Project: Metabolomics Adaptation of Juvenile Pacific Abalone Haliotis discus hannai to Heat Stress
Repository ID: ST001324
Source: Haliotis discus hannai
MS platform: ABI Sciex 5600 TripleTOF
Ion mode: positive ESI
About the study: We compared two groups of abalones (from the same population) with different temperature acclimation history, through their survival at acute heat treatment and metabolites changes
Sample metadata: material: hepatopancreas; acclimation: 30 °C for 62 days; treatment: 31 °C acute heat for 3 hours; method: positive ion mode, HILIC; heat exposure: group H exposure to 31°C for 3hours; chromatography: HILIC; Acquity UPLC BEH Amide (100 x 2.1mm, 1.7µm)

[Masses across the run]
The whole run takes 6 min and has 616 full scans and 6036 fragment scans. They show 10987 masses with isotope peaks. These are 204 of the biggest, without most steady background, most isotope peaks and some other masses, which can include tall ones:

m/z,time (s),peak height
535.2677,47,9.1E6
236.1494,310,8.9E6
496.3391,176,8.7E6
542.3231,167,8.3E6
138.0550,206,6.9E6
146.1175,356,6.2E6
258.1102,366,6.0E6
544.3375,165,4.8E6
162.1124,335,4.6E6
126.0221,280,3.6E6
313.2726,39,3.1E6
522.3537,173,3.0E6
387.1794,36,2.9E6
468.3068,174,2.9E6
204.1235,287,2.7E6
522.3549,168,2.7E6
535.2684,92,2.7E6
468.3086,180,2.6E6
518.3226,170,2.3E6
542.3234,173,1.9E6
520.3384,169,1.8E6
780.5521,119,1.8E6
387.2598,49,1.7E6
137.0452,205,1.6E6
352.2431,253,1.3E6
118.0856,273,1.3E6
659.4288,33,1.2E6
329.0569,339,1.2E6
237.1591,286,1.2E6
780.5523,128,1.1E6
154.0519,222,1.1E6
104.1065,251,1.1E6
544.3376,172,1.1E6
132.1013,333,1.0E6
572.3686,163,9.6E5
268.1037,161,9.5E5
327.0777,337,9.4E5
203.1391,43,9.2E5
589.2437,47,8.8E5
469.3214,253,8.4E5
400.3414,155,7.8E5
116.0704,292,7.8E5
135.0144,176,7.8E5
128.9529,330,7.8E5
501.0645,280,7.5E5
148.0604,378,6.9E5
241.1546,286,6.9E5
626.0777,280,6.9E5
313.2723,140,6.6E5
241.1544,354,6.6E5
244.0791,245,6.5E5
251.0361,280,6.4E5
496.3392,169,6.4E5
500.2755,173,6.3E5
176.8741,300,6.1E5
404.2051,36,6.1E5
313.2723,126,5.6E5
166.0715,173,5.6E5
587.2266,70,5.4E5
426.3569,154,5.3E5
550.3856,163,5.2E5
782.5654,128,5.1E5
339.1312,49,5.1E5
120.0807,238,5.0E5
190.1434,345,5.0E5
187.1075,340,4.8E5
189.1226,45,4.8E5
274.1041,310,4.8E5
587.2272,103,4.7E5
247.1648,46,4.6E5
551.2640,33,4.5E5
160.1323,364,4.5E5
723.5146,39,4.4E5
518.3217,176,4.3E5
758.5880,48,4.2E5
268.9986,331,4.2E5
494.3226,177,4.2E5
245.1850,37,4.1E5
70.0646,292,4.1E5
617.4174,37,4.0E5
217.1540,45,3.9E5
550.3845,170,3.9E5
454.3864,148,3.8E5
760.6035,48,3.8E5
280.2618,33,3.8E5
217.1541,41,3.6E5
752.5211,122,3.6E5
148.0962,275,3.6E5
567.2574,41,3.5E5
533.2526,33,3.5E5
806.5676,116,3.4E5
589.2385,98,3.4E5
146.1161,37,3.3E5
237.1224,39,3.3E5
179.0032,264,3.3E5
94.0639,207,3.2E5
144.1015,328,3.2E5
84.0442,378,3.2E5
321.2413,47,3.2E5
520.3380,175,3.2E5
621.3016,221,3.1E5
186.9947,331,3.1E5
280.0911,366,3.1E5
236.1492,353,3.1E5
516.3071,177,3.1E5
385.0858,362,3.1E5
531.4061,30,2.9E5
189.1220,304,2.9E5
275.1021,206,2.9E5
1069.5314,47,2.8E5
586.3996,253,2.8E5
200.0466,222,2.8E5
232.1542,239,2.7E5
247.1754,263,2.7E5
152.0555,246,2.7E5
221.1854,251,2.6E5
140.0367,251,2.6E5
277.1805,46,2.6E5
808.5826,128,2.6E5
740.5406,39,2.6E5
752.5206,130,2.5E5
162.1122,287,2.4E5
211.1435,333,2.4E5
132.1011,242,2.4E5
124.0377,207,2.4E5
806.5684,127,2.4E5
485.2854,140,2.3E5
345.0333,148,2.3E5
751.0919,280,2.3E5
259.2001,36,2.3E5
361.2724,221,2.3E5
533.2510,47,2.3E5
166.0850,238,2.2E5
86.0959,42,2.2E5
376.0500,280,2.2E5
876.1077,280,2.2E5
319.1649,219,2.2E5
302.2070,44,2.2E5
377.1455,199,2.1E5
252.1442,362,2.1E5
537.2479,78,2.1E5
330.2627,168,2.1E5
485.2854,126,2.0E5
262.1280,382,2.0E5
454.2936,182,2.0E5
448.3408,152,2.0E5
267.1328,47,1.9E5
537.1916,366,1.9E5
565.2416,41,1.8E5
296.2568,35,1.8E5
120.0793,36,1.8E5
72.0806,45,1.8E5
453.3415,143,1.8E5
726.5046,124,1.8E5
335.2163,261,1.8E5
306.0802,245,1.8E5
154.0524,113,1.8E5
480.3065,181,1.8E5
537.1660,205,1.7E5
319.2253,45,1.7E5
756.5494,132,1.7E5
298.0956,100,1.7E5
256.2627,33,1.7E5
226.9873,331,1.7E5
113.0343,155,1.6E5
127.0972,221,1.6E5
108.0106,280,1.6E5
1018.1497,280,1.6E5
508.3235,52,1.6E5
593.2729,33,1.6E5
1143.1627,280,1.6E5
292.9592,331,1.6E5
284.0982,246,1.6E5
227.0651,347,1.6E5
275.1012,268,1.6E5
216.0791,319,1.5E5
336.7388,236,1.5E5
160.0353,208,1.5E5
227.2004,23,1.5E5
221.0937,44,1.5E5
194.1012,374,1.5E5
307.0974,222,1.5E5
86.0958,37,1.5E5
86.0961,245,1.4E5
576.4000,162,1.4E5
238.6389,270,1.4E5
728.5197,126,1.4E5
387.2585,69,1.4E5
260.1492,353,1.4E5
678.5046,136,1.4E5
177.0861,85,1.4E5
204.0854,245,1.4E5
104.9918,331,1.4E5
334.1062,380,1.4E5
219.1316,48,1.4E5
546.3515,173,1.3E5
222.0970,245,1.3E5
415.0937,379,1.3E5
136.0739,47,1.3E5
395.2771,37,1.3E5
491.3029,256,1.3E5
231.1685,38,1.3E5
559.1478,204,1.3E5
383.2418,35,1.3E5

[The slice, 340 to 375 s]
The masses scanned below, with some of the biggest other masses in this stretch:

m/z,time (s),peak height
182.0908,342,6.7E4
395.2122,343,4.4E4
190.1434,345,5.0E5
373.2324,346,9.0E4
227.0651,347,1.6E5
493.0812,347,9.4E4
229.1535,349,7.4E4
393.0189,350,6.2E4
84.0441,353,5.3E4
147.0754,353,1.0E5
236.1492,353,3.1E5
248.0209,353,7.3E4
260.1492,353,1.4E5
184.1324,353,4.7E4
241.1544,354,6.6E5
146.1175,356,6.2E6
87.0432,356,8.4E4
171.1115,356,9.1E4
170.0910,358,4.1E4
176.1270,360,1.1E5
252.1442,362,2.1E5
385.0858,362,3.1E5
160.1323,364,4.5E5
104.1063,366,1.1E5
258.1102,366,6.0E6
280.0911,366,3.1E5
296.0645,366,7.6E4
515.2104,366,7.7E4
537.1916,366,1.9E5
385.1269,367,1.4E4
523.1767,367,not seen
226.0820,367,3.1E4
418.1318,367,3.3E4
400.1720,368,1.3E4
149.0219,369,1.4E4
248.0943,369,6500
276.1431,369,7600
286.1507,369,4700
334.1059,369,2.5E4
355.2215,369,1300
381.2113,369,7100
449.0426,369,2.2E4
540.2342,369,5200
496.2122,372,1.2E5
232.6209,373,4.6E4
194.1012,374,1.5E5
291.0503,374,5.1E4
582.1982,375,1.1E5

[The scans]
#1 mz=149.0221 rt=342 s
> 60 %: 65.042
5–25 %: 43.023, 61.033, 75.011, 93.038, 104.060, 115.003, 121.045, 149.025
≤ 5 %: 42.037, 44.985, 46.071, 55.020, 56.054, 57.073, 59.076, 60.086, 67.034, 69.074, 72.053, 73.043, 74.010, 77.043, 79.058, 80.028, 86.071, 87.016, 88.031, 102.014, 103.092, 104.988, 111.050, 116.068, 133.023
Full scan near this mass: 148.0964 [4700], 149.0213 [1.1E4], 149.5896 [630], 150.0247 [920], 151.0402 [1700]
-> Best ion formula, uncertain: C8H5O3+. Much of the strong signal is not assigned to this ion.

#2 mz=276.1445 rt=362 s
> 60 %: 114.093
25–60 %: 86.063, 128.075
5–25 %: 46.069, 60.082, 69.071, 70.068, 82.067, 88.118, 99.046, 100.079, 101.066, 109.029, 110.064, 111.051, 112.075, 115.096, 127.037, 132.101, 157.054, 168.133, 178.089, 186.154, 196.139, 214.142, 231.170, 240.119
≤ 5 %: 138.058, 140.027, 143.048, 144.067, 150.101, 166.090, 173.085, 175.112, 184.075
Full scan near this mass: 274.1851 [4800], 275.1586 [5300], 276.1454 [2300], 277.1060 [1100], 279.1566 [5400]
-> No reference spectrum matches. No formula scored well. Precursor loses C6H10O5 to 114.093. Fragments with one fitting formula: 82.067 C5H8N+, 69.071 C5H9+, 60.082 C3H10N+.

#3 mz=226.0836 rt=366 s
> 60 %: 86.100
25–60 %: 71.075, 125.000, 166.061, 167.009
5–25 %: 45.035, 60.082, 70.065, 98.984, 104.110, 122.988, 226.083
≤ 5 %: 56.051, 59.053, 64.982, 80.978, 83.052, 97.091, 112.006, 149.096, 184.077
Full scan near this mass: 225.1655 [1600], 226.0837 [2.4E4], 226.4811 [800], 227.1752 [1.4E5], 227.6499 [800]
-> Best ion formula, uncertain: C7H17NO5P+. Much of the strong signal is not assigned to this ion.

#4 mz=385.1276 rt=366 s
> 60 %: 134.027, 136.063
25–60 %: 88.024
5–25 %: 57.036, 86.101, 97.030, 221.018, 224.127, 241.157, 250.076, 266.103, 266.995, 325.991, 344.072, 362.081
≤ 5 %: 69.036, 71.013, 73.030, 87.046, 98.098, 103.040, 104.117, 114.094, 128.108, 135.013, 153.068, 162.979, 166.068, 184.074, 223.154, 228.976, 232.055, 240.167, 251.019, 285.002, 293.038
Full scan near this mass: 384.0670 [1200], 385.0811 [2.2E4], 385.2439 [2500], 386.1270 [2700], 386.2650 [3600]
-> [M+H]+ of C14H20N6O5S, probably S-adenosylhomocysteine, Nc1ncnc2c1ncn2C1OC(CSCCC(N)C(=O)O)C(O)C1O. Estimated probability 0.86. Class: 5'-deoxyribonucleosides.
Structure candidates for C14H20N6O5S [M+H]+, most likely first:
- 86% S-adenosylhomocysteine, Nc1ncnc2c1ncn2C1OC(CSCCC(N)C(=O)O)C(O)C1O
- 14% not listed
Peak assignments:
- 241.157 C12H21N2O3+
- 97.030 C5H5O2+

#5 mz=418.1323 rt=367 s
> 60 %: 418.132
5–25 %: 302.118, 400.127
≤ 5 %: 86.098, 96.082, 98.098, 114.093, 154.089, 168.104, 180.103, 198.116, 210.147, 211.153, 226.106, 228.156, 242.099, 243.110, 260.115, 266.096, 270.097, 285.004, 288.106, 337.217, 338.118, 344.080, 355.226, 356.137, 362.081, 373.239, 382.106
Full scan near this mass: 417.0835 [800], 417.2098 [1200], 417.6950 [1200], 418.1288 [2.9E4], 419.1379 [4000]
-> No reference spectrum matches. No formula scored well. Precursor loses H2O to 400.127. Fragments with one fitting formula: 154.089 C8H12NO2+, 98.098 C6H12N+, 96.082 C6H10N+, 86.098 C5H12N+.

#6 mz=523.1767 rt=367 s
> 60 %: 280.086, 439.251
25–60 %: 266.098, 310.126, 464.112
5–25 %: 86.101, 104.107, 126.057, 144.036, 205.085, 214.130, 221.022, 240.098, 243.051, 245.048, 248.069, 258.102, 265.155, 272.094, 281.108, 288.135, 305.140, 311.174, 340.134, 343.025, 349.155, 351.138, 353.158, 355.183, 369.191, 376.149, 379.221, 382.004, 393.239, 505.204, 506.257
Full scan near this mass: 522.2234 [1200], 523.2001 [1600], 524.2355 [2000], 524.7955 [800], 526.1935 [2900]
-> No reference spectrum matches. No formula scored well. Precursor loses C3H9N to 464.112. Fragments with one fitting formula: 104.107 C5H14NO+.

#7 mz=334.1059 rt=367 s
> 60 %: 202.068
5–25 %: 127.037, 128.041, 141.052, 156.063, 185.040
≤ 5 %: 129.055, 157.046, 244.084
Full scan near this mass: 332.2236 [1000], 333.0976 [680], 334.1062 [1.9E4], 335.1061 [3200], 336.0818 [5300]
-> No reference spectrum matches. Candidate ion formulas, none certain: C12H20N3O6S+ 0.12. Precursor loses C5H8O4 to 202.068.

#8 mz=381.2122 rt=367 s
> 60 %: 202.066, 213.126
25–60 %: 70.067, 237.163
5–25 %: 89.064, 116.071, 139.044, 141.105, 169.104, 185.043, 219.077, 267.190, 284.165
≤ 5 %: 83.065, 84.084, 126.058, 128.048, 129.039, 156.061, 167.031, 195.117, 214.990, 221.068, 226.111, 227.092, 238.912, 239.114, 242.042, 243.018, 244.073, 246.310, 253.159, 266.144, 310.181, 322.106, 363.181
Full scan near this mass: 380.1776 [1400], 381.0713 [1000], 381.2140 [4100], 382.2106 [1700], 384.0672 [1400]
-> Best ion formula, uncertain: C18H29N4O5+. Estimated probability 0.58.
Structure candidates for C18H28N4O5 [M+H]+, most likely first:
- 11% CC(N)C(=O)N1CCCC1C(=O)N1CCCC1C(=O)N1CCCC1C(=O)O (in silico)
- 89% not listed
Peak assignments:
- 237.163 C13H21N2O2+
- 219.077 C11H11N2O3+
- 213.126 C10H17N2O3+
- 202.066 C15H8N+
- 116.071 C5H10NO2+
- 70.067 C4H8N+

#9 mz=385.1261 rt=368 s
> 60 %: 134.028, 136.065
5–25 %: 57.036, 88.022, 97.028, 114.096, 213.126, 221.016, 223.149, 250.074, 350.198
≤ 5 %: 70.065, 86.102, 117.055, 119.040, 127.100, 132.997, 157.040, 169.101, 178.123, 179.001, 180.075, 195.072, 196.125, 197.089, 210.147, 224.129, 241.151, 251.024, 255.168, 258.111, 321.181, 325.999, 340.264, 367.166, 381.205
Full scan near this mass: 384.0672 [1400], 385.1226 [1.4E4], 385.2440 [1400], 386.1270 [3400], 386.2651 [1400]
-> [M+H]+ of C14H20N6O5S, probably S-adenosylhomocysteine, Nc1ncnc2c1ncn2C1OC(CSCCC(N)C(=O)O)C(O)C1O. Estimated probability 0.87. Class: 5'-deoxyribonucleosides.
Structure candidates for C14H20N6O5S [M+H]+, most likely first:
- 87% S-adenosylhomocysteine, Nc1ncnc2c1ncn2C1OC(CSCCC(N)C(=O)O)C(O)C1O
- 13% not listed
Peak assignments:
- 258.111 C10H16N3O5+
- 241.151 C11H21N4S+
- 221.016 C8H5N4O2S+
- 213.126 C10H17N2O3+
- 179.001 C5H7O5S+
- 134.028 C4H8NO2S+ (piece *SCCC(N)C(=O)O)
- 132.997 C4H5O3S+
- 117.055 C5H9O3+
- 97.028 C5H5O2+
- 88.022 C3H6NS+
- 70.065 C4H8N+

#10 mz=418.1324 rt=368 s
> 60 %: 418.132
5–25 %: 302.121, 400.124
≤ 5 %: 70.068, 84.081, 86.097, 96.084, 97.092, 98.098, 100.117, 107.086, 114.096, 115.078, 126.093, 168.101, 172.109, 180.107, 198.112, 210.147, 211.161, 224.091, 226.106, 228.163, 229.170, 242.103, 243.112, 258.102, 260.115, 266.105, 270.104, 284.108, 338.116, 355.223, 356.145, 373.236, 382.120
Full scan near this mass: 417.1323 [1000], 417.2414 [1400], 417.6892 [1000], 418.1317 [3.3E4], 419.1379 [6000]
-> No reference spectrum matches. No formula scored well. Precursor loses H2O to 400.124, C6H8O6 to 242.103. Fragments with one fitting formula: 98.098 C6H12N+, 86.097 C5H12N+, 84.081 C5H10N+.

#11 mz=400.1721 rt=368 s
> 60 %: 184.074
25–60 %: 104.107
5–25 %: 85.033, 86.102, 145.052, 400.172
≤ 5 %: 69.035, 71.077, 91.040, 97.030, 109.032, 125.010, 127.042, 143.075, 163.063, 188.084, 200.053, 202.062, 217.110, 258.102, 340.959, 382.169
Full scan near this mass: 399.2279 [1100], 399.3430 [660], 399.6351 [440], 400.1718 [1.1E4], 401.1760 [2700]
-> A weak lead: LPC 7:1;O2, C15H30NO9P, [M+H]+. Estimated probability 0.66.
Peak assignments:
- 400.172 C15H31NO9P+ precursor
- 184.074 C5H15NO4P+
- 145.052 C6H9O4+
- 104.107 C5H14NO+

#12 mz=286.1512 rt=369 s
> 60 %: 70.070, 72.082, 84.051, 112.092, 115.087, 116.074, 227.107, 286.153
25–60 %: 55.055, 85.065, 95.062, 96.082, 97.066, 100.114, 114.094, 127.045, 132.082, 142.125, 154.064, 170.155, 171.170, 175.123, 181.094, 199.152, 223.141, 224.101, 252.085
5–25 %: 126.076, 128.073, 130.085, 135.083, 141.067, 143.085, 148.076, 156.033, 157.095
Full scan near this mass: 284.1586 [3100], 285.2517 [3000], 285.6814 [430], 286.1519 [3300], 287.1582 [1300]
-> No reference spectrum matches. No formula scored well. Fragments with one fitting formula: 142.125 C8H16NO+, 115.087 C5H11N2O+, 100.114 C6H14N+, 96.082 C6H10N+, 95.062 C5H7N2+, 72.082 C4H10N+, 55.055 C4H7+.

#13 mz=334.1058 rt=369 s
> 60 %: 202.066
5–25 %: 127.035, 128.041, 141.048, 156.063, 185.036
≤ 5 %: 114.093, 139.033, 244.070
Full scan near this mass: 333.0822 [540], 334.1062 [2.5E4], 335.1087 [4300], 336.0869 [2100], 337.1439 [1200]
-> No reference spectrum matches. Candidate ion formulas, none certain: C12H20N3O6S+ 0.13. Precursor loses C5H8O4 to 202.066.

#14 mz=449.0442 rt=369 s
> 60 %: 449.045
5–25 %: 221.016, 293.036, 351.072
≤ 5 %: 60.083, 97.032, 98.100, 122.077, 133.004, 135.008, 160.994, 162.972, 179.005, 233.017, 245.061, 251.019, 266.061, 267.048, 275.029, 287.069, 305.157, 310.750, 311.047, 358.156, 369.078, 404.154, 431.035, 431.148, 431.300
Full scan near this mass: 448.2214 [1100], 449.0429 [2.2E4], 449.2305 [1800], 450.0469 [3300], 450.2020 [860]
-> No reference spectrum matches. Candidate ion formulas, none certain: C10H19N4O12P2+ 0.29. Precursor loses H3PO4 to 351.072.

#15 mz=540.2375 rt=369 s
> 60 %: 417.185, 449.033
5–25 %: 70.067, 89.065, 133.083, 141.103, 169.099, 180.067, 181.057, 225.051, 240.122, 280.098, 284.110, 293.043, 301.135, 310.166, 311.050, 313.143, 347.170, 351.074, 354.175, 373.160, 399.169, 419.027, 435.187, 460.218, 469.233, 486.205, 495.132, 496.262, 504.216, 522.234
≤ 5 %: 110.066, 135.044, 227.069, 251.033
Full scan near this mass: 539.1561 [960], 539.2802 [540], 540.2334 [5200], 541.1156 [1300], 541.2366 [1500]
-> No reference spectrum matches. No formula scored well. Precursor loses H2O to 522.234. Fragments with one fitting formula: 70.067 C4H8N+.

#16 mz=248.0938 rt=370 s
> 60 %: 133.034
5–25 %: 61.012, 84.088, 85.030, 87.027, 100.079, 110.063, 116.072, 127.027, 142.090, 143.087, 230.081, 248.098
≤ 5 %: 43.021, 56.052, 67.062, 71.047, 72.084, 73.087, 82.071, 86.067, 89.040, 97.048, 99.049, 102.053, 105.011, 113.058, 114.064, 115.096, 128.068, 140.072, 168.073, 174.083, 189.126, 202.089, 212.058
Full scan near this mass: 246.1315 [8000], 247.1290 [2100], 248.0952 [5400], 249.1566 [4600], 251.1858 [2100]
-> Best ion formula, uncertain: C10H18NO4S+. Estimated probability 0.57.
Peak assignments:
- 248.098 C10H18NO4S+ precursor
- 202.089 C9H16NO2S+ loss of CH2O2
- 140.072 C7H10NO2+
- 133.034 C5H9O2S+
- 116.072 C5H10NO2+
- 89.040 C7H5+
- 87.027 C4H7S+
- 85.030 C4H5O2+
- 61.012 C2H5S+

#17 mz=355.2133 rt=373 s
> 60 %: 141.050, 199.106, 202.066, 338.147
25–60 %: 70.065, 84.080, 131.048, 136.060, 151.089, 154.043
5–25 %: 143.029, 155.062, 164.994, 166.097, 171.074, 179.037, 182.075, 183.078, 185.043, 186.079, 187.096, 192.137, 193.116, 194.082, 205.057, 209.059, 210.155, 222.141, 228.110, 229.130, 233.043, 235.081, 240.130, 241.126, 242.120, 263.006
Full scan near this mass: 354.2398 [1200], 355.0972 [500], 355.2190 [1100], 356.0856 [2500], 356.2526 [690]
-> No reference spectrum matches. No formula scored well. Fragments with one fitting formula: 84.080 C5H10N+, 70.065 C4H8N+.

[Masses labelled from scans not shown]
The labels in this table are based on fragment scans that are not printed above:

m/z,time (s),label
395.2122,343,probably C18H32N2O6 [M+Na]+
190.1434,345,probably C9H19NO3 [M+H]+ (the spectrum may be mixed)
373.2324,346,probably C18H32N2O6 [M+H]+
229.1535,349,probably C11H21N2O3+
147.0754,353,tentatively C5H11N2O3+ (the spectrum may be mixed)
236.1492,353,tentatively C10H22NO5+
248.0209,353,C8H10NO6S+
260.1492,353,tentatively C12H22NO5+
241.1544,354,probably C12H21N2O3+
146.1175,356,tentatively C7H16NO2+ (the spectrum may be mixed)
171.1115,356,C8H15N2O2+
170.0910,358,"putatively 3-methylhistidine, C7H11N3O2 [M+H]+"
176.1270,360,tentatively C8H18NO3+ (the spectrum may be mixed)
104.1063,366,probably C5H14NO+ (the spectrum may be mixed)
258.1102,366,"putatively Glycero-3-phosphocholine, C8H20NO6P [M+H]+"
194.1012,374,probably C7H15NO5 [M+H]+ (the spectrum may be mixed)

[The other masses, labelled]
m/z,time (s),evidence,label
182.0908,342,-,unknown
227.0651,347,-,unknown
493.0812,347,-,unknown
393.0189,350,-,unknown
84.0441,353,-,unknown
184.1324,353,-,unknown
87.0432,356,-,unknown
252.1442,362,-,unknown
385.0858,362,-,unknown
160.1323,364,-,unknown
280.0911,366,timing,probably [M+Na]+ of the molecule that gives 258.1102 (putatively Glycero-3-phosphocholine)
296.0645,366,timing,probably [M+K]+ of the molecule that gives 258.1102 (putatively Glycero-3-phosphocholine)
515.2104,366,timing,probably [2M+H]+ of the molecule that gives 258.1102 (putatively Glycero-3-phosphocholine)
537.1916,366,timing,probably [2M+Na]+ of the molecule that gives 258.1102 (putatively Glycero-3-phosphocholine)
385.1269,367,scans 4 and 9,"likely S-adenosylhomocysteine, C14H20N6O5S [M+H]+"
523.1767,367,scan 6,unknown
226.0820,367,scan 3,tentatively C7H17NO5P+ (the spectrum may be mixed)
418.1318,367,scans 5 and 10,unknown
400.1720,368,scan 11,"tentatively LPC 7:1;O2, C15H30NO9P [M+H]+"
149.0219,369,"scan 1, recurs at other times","tentatively C8H5O3+ (the spectrum may be mixed) (perhaps background, or a peak's tail)"
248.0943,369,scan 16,tentatively C10H18NO4S+
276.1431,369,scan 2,unknown
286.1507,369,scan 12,unknown
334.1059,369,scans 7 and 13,unknown
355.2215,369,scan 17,unknown
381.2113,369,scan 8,tentatively C18H29N4O5+
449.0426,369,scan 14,unknown
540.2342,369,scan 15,unknown
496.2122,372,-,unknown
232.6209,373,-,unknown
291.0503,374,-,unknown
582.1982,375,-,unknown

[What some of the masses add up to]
- At 366 s, 5 masses probably come from one molecule, putatively Glycero-3-phosphocholine (C8H20NO6P): 258.1102 [M+H]+, 280.0911 [M+Na]+, 296.0645 [M+K]+, 515.2104 [2M+H]+ and 537.1916 [2M+Na]+.